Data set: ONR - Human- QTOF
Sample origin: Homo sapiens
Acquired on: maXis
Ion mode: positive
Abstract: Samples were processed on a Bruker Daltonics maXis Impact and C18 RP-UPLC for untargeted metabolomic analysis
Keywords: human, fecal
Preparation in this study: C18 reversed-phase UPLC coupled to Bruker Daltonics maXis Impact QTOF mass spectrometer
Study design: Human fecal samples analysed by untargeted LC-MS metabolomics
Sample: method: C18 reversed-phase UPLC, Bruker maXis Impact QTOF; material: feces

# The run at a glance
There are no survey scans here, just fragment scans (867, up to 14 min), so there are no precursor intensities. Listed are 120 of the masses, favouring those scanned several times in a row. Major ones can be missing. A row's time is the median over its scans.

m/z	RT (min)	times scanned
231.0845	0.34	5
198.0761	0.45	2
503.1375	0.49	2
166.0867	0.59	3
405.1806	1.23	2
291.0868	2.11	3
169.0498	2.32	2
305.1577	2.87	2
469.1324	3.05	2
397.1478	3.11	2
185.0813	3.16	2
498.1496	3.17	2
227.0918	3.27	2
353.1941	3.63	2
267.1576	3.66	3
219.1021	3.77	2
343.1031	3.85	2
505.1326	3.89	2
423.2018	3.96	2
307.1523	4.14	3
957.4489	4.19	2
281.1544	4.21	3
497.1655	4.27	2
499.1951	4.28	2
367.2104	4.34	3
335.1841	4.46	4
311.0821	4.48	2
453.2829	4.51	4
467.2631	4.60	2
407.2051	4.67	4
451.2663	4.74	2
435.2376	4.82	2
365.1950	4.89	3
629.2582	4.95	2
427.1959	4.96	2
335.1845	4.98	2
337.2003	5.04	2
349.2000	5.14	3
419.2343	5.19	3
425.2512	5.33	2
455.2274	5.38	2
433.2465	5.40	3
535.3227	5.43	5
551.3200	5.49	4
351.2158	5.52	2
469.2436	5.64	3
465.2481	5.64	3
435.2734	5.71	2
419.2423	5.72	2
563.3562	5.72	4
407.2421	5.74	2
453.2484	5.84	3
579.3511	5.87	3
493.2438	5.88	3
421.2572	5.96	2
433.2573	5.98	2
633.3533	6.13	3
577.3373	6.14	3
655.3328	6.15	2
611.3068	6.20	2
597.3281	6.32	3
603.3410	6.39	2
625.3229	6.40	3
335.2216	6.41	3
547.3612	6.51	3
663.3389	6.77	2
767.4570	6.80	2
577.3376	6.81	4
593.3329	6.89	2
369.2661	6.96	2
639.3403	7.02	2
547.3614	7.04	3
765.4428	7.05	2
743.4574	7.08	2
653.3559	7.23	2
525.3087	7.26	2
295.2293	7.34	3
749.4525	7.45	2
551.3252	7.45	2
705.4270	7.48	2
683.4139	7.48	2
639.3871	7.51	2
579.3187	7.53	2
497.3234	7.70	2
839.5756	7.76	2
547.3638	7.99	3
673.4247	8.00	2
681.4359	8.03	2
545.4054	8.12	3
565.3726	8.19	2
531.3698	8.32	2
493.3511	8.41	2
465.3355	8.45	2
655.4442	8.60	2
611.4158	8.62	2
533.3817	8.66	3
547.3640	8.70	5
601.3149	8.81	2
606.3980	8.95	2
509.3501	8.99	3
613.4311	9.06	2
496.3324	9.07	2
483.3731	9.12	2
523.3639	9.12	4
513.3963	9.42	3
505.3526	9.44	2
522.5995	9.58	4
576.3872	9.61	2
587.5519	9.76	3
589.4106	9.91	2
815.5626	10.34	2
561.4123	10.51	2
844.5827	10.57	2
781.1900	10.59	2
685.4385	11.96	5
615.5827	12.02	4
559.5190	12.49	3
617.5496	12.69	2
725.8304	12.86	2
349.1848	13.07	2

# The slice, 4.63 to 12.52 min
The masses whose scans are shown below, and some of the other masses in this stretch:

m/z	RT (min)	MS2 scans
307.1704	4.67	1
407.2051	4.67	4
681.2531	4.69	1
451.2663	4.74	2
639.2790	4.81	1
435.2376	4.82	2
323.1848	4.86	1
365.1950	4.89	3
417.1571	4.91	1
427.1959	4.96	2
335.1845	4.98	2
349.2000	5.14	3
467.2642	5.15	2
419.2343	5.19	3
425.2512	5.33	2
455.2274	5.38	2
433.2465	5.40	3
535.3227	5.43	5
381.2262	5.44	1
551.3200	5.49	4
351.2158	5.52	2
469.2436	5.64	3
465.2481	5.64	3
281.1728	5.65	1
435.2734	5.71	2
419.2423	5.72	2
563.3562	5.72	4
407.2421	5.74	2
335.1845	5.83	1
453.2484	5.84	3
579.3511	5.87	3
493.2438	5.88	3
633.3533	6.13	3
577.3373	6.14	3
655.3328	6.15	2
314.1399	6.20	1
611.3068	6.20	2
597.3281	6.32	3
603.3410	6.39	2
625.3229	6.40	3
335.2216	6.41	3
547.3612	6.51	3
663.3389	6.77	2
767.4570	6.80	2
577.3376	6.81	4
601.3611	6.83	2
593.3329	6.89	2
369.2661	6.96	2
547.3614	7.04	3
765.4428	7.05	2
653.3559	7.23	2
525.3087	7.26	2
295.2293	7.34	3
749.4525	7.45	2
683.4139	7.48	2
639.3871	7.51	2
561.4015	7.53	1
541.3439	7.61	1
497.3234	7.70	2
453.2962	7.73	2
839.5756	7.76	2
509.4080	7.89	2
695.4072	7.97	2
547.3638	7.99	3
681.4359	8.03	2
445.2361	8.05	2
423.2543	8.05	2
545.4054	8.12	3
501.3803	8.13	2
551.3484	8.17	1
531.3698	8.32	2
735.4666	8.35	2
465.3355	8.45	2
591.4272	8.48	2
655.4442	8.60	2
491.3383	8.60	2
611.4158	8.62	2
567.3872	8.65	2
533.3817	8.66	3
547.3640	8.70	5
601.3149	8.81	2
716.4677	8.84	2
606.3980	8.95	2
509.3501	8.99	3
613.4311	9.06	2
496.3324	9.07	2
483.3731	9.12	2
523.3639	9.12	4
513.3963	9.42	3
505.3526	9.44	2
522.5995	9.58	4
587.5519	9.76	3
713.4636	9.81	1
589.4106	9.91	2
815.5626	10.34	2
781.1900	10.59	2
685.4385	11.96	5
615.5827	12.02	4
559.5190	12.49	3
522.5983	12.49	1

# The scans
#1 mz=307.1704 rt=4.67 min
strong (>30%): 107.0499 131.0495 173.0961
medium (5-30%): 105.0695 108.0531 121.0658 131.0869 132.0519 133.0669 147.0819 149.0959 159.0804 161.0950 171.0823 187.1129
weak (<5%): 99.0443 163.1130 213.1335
Ion formula C21H23O2+; adduct and structure open. (p = 0.98).
Peak formulas, by exact mass: 99.0443 = C5H7O2+ | 105.0695 = C8H9+ | 107.0499 = C7H7O+ | 121.0658 = C8H9O+ | 131.0495 = C9H7O+ | 131.0869 = C10H11+ | 133.0669 = C9H9O+ | 147.0819 = C10H11O+ | 149.0959 = C10H13O+ | 159.0804 = C11H11O+ | 161.0950 = C11H13O+ | 163.1130 = C11H15O+ | 171.0823 = C12H11O+ | 173.0961 = C12H13O+ | 187.1129 = C13H15O+

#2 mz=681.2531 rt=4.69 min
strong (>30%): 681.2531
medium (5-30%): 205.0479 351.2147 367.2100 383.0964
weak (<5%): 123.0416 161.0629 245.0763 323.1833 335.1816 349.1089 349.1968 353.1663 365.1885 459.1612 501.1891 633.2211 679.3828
Likely formula C34H42O13 ([M+Na]+, ion C34H42NaO13+). This ion alone may not settle the call. (p = 0.72).
Peak formulas, by exact mass: 123.0416 = C5H8NaO2+ | 205.0479 = C9H10NaO4+ | 459.1612 = C22H28NaO9+ | 501.1891 = C28H30NaO7+ | 681.2531 = C34H42NaO13+ precursor

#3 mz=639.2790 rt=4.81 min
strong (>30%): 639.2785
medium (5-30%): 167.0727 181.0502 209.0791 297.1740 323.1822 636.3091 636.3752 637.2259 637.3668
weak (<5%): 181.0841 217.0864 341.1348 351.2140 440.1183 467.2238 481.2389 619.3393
Ion formula probably C33H44NaO11+. This ion alone may not settle the call. (p = 0.71).
Peak formulas, by exact mass: 181.0502 = C9H9O4+ | 181.0841 = C8H14NaO3+ | 209.0791 = C9H14NaO4+ | 639.2785 = C33H44NaO11+ precursor

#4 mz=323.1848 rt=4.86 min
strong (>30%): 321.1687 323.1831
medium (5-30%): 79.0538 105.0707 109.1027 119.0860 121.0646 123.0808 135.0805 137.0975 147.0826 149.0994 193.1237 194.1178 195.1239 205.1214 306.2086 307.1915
Low-mass fragments fit 109.1027 C8H13+, 105.0707 C8H9+. Ranked ion formulas (unconfirmed): C18H27O5+ 0.28.

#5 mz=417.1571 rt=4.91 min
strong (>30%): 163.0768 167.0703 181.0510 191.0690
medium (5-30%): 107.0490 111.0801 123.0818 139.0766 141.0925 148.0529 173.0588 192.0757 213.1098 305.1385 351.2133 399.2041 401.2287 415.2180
Ion formula probably C22H25O8+. This scan alone may not settle the call. (p = 0.76).
Peak formulas, by exact mass: 107.0490 = C7H7O+ | 111.0801 = C7H11O+ | 123.0818 = C8H11O+ | 139.0766 = C8H11O2+ | 141.0925 = C8H13O2+ | 163.0768 = C10H11O2+ | 167.0703 = C9H11O3+ | 173.0588 = C11H9O2+ | 181.0510 = C9H9O4+ | 191.0690 = C11H11O3+ | 305.1385 = C17H21O5+

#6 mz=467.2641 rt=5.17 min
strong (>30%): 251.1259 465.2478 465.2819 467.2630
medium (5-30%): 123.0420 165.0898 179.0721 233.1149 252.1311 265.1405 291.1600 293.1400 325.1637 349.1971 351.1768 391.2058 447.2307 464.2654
Likely formula C23H40O8 ([M+Na]+, ion C23H40NaO8+).

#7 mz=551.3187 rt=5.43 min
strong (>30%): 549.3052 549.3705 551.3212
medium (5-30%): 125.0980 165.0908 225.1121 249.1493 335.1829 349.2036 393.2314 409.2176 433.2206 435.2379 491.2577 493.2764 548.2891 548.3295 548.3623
Ion formula probably C28H48NaO9+.

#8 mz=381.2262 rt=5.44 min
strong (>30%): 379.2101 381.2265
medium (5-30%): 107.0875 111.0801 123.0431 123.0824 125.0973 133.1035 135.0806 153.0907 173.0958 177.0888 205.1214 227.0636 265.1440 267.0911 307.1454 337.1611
Low-mass fragments fit 123.0824 C8H11O+, 107.0875 C8H11+.

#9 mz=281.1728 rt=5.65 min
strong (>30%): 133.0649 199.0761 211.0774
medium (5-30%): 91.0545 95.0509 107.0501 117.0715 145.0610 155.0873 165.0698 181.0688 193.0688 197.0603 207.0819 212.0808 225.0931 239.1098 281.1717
Ion formula probably C16H25O4+. The call may need more than this one scan. Some main peaks are unassigned, so the spectrum may be mixed.

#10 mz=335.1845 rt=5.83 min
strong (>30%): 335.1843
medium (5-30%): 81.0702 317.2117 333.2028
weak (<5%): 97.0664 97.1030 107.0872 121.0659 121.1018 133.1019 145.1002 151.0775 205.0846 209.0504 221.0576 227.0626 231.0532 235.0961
Ion formula probably C17H28NaO5+. This scan alone may not settle the call. (p = 0.85).
Peak formulas, by exact mass: 81.0702 = C6H9+ | 97.0664 = C6H9O+ | 97.1030 = C7H13+ | 107.0872 = C8H11+ | 121.0659 = C8H9O+ | 121.1018 = C9H13+ | 133.1019 = C10H13+ | 151.0775 = C9H11O2+ | 205.0846 = C10H14NaO3+ | 235.0961 = C11H16NaO4+ | 335.1843 = C17H28NaO5+ precursor

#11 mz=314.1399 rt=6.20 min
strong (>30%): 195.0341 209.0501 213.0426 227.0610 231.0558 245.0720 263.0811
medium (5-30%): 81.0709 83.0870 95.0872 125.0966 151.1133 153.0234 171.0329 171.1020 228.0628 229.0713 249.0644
Low-mass fragments fit 95.0872 C7H11+, 83.0870 C6H11+, 81.0709 C6H9+.

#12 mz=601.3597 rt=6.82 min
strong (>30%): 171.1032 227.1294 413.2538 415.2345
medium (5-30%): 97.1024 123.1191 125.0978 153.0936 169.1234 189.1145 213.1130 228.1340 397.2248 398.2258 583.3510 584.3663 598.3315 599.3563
Losses from the precursor: H2O to 583.3510. Low-mass fragments fit 97.1024 C7H13+.

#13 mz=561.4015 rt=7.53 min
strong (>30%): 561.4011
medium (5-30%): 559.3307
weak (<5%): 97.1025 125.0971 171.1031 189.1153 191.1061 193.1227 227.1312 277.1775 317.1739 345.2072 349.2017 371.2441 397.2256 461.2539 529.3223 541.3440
Low-mass fragments fit 97.1025 C7H13+.

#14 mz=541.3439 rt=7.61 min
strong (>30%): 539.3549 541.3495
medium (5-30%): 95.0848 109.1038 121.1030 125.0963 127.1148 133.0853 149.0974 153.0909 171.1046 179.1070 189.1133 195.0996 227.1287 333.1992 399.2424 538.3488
Low-mass fragments fit 121.1030 C9H13+.

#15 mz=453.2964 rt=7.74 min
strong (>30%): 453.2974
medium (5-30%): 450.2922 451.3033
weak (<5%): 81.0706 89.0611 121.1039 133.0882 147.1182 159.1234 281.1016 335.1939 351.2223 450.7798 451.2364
Low-mass fragments fit 89.0611 C4H9O2+, 81.0706 C6H9+. Often a marker: 89.0611 (polyethylene glycol unit); isomers are possible.

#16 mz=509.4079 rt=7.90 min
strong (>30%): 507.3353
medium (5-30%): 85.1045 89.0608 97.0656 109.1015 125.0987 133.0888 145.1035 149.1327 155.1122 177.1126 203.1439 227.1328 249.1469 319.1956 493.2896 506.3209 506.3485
Low-mass fragments fit 89.0608 C4H9O2+.

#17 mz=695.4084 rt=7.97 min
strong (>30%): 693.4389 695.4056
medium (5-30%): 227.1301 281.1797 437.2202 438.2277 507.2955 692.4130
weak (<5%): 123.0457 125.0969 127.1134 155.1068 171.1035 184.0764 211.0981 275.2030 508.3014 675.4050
Not annotated.

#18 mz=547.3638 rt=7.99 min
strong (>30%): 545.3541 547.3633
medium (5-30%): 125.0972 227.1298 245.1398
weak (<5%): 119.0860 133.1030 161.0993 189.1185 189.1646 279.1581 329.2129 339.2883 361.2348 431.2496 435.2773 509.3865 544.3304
Ion formula probably C30H52NaO7+. This scan alone may not settle the call.

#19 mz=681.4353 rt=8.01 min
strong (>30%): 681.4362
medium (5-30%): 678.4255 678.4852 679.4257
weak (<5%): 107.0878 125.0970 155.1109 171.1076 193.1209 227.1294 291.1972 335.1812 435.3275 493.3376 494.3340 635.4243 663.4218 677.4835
Ion formula probably C39H62NaO8+. This scan alone may not settle the call.

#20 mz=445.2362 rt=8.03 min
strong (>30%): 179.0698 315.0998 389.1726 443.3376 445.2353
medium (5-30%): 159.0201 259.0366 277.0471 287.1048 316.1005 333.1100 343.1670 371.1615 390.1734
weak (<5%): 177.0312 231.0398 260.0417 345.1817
Ion formula probably C20H39NaO7P+. (p = 0.90).
Peak formulas, by exact mass: 231.0398 = C7H13NaO5P+ | 259.0366 = C8H13NaO6P+ | 277.0471 = C8H15NaO7P+ | 287.1048 = C11H21NaO5P+ | 315.0998 = C12H21NaO6P+ | 333.1100 = C12H23NaO7P+ | 371.1615 = C16H29NaO6P+ loss of C4H10O | 389.1726 = C16H31NaO7P+ loss of C4H8 | 445.2353 = C20H39NaO7P+ precursor

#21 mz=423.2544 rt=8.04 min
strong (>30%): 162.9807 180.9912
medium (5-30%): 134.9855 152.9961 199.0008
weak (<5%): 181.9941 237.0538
Tentatively dibutyl 2-dibutoxyphosphorylbutanedioate, CCCCOC(=O)CC(C(=O)OCCCC)P(=O)(OCCCC)OCCCC (C20H39O7P, [M+H]+). This scan alone may not settle the call. (p = 0.57).
Peak formulas, by exact mass: 134.9855 = C3H4O4P+ | 152.9961 = C3H6O5P+ | 162.9807 = C4H4O5P+ | 180.9912 = C4H6O6P+ | 199.0008 = C4H8O7P+
Possible structures for C20H39O7P [M+H]+ (probability): 57% dibutyl 2-dibutoxyphosphorylbutanedioate, CCCCOC(=O)CC(C(=O)OCCCC)P(=O)(OCCCC)OCCCC | 43% other

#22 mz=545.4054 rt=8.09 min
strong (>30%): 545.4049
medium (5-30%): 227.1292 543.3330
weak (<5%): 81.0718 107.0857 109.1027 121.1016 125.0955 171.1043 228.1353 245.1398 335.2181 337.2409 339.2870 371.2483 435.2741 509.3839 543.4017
Losses from the precursor: 2 H2O to 509.3839. Low-mass fragments fit 109.1027 C8H13+, 81.0718 C6H9+.

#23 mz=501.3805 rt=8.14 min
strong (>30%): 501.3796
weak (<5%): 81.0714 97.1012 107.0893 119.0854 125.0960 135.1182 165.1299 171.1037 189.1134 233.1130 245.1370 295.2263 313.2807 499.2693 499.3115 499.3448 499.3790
Low-mass fragments fit 135.1182 C10H15+, 97.1012 C7H13+, 81.0714 C6H9+.

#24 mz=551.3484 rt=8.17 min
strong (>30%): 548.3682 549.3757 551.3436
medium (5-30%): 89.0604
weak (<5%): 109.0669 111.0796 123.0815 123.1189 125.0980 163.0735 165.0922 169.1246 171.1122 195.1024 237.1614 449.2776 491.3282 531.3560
Low-mass fragments fit 125.0980 C8H13O+, 123.1189 C9H15+, 89.0604 C4H9O2+.

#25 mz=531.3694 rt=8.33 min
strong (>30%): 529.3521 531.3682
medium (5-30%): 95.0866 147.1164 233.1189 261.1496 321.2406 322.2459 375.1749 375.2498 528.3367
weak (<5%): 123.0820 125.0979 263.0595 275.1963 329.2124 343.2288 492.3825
Ion formula probably C30H52NaO6+. This scan alone may not settle the call. (p = 0.78).
Peak formulas, by exact mass: 95.0866 = C7H11+ | 123.0820 = C8H11O+ | 125.0979 = C8H13O+ | 233.1189 = C14H17O3+ | 275.1963 = C16H28NaO2+ | 329.2124 = C19H30NaO3+ | 343.2288 = C20H32NaO3+ | 375.1749 = C19H28NaO6+ | 375.2498 = C21H36NaO4+ | 531.3682 = C30H52NaO6+ precursor

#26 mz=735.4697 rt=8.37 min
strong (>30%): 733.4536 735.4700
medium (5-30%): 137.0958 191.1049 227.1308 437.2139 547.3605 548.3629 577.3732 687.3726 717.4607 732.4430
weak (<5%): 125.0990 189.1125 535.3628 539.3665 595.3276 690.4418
Losses from the precursor: H2O to 717.4607. Ranked ion formulas (unconfirmed): C40H68N2O8P+ 0.09.

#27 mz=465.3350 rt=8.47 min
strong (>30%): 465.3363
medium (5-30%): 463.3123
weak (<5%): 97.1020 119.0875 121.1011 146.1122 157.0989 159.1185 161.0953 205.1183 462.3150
Ion formula probably C29H46NaO3+. This ion alone may not settle the call.

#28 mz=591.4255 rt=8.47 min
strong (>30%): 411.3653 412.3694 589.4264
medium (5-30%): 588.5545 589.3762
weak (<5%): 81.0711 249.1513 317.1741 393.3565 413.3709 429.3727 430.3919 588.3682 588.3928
Ion formula probably C35H59O7+. (p = 0.67).
Peak formulas, by exact mass: 317.1741 = C19H25O4+ | 411.3653 = C29H47O+
Possible structures for C35H58O7 [M+H]+ (probability): 47% CCC(CCC(C)C1CCC2C3C(=O)C=C4CC(OC5OC(CO)C(O)C(O)C5O)CCC4(C)C3CCC12C)C(C)C | 53% other

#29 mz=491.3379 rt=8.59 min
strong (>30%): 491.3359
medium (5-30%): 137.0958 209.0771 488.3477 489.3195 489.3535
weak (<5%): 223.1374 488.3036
Ion formula probably C27H48NaO6+. This scan alone may not settle the call.

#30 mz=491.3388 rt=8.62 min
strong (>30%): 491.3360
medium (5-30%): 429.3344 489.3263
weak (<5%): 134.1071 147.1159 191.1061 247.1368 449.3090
Ion formula probably C27H48NaO6+. This scan alone may not settle the call.

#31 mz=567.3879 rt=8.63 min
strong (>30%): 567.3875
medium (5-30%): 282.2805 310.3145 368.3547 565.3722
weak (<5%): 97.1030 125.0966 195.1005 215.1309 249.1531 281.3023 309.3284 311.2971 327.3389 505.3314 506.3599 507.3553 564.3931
Low-mass fragments fit 97.1030 C7H13+.

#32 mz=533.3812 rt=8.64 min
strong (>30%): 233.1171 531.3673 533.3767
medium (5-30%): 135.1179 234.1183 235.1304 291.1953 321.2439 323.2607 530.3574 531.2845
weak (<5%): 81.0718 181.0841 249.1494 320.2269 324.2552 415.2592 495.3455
Ion formula probably C30H54NaO6+.

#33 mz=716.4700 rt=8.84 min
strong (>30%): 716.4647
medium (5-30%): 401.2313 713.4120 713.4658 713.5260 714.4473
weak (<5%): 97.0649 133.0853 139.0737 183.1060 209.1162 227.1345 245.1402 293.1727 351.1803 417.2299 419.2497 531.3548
Ion formula probably C34H70NO12S+. This scan alone may not settle the call.

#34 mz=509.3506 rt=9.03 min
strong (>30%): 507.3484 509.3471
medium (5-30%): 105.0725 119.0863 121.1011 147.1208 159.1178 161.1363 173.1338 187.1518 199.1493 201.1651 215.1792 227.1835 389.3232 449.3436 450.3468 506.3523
Low-mass fragments fit 159.1178 C12H15+, 119.0863 C9H11+.

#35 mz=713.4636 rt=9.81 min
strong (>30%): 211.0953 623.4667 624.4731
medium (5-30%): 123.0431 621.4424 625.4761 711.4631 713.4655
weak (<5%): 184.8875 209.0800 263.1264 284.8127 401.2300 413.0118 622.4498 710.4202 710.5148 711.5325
Ranked ion formulas (unconfirmed): C40H66NaO9+ 0.24; C42H65O9+ 0.14.

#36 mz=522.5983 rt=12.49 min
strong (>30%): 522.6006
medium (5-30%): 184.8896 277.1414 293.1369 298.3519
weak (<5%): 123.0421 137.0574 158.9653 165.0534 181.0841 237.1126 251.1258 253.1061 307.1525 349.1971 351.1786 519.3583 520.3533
Ion formula probably C36H76N+. This scan alone may not settle the call.

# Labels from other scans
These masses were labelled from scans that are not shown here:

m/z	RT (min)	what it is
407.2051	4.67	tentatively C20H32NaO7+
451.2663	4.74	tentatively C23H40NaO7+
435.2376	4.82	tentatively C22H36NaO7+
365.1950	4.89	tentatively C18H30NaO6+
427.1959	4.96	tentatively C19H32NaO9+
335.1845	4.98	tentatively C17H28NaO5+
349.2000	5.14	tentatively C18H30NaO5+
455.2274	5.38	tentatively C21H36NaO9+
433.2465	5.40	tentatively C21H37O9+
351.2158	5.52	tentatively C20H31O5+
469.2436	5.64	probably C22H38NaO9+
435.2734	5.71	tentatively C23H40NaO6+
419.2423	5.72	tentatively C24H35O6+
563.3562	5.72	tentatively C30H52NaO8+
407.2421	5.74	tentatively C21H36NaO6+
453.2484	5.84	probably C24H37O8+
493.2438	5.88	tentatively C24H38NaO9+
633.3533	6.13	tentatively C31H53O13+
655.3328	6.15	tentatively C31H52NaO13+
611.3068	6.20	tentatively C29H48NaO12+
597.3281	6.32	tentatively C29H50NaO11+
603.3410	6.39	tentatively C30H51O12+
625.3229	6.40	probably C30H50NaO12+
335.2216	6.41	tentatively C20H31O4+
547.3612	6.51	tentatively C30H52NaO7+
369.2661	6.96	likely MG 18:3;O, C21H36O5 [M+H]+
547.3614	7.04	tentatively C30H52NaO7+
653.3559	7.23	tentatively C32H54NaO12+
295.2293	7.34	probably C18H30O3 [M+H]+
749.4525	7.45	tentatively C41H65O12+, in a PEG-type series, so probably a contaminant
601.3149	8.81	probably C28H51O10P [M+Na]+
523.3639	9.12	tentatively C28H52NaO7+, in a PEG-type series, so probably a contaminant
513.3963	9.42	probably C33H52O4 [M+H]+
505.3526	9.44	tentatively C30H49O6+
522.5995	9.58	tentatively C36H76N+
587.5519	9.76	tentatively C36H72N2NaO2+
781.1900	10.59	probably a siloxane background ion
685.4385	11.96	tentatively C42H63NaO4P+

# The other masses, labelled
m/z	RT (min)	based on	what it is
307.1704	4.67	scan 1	C21H23O2+
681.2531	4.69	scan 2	probably C34H42O13 [M+Na]+
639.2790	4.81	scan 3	tentatively C33H44NaO11+
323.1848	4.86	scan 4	unknown
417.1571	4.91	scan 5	tentatively C22H25O8+
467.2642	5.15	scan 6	probably C23H40O8 [M+Na]+
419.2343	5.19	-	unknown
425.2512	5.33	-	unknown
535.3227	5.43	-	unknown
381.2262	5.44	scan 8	unknown
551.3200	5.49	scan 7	tentatively C28H48NaO9+
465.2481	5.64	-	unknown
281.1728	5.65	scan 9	tentatively C16H25O4+ (the spectrum may be mixed)
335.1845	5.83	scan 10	tentatively C17H28NaO5+
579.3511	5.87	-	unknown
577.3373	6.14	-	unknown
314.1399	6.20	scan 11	unknown
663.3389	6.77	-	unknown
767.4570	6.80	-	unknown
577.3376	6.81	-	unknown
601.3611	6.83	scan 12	unknown
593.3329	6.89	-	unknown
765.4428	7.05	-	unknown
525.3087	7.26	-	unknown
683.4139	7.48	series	likely an ethoxylated polymer, in a series 44.026 Da apart in neutral mass
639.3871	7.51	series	likely an ethoxylated polymer, in a series 44.026 Da apart in neutral mass
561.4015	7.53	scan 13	unknown
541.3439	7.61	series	likely an ethoxylated polymer, in a series 44.026 Da apart in neutral mass
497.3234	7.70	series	likely an ethoxylated polymer, in a series 44.026 Da apart in neutral mass
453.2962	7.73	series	likely an ethoxylated polymer, in a series 44.026 Da apart in neutral mass
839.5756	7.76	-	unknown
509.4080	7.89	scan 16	unknown
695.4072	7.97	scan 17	unknown
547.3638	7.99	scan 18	tentatively C30H52NaO7+
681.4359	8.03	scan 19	tentatively C39H62NaO8+
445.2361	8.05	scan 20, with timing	probably [M+Na]+ of the molecule that gives 423.2543 (tentatively dibutyl 2-dibutoxyphosphorylbutanedioate), usually a lab contaminant
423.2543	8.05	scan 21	tentatively dibutyl 2-dibutoxyphosphorylbutanedioate, C20H39O7P [M+H]+, usually a lab contaminant
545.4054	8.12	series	likely an ethoxylated polymer, in a series 44.026 Da apart in neutral mass
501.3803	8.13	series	likely an ethoxylated polymer, in a series 44.026 Da apart in neutral mass
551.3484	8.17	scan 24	unknown
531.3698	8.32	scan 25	tentatively C30H52NaO6+
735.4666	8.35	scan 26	unknown
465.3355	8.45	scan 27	tentatively C29H46NaO3+
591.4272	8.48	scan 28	tentatively C35H59O7+
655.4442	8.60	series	likely an ethoxylated polymer, in a series 44.026 Da apart in neutral mass
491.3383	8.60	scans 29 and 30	tentatively C27H48NaO6+
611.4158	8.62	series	likely an ethoxylated polymer, in a series 44.026 Da apart in neutral mass
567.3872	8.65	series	likely an ethoxylated polymer, in a series 44.026 Da apart in neutral mass
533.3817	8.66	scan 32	tentatively C30H54NaO6+
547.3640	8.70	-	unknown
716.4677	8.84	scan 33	tentatively C34H70NO12S+, in a PEG-type series, so probably a contaminant
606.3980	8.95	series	likely an ethoxylated polymer, in a series 44.026 Da apart in neutral mass
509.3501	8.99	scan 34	unknown
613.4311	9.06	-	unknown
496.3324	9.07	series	likely an ethoxylated polymer, in a series 44.026 Da apart in neutral mass
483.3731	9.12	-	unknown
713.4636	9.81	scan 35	unknown
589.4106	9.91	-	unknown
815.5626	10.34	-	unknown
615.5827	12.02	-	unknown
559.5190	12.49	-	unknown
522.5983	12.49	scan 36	tentatively C36H76N+

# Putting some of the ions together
- At 8.05 min, 2 masses probably come from one molecule, tentatively dibutyl 2-dibutoxyphosphorylbutanedioate (C20H39O7P), usually a lab contaminant: 423.2543 [M+H]+ and 445.2361 [M+Na]+.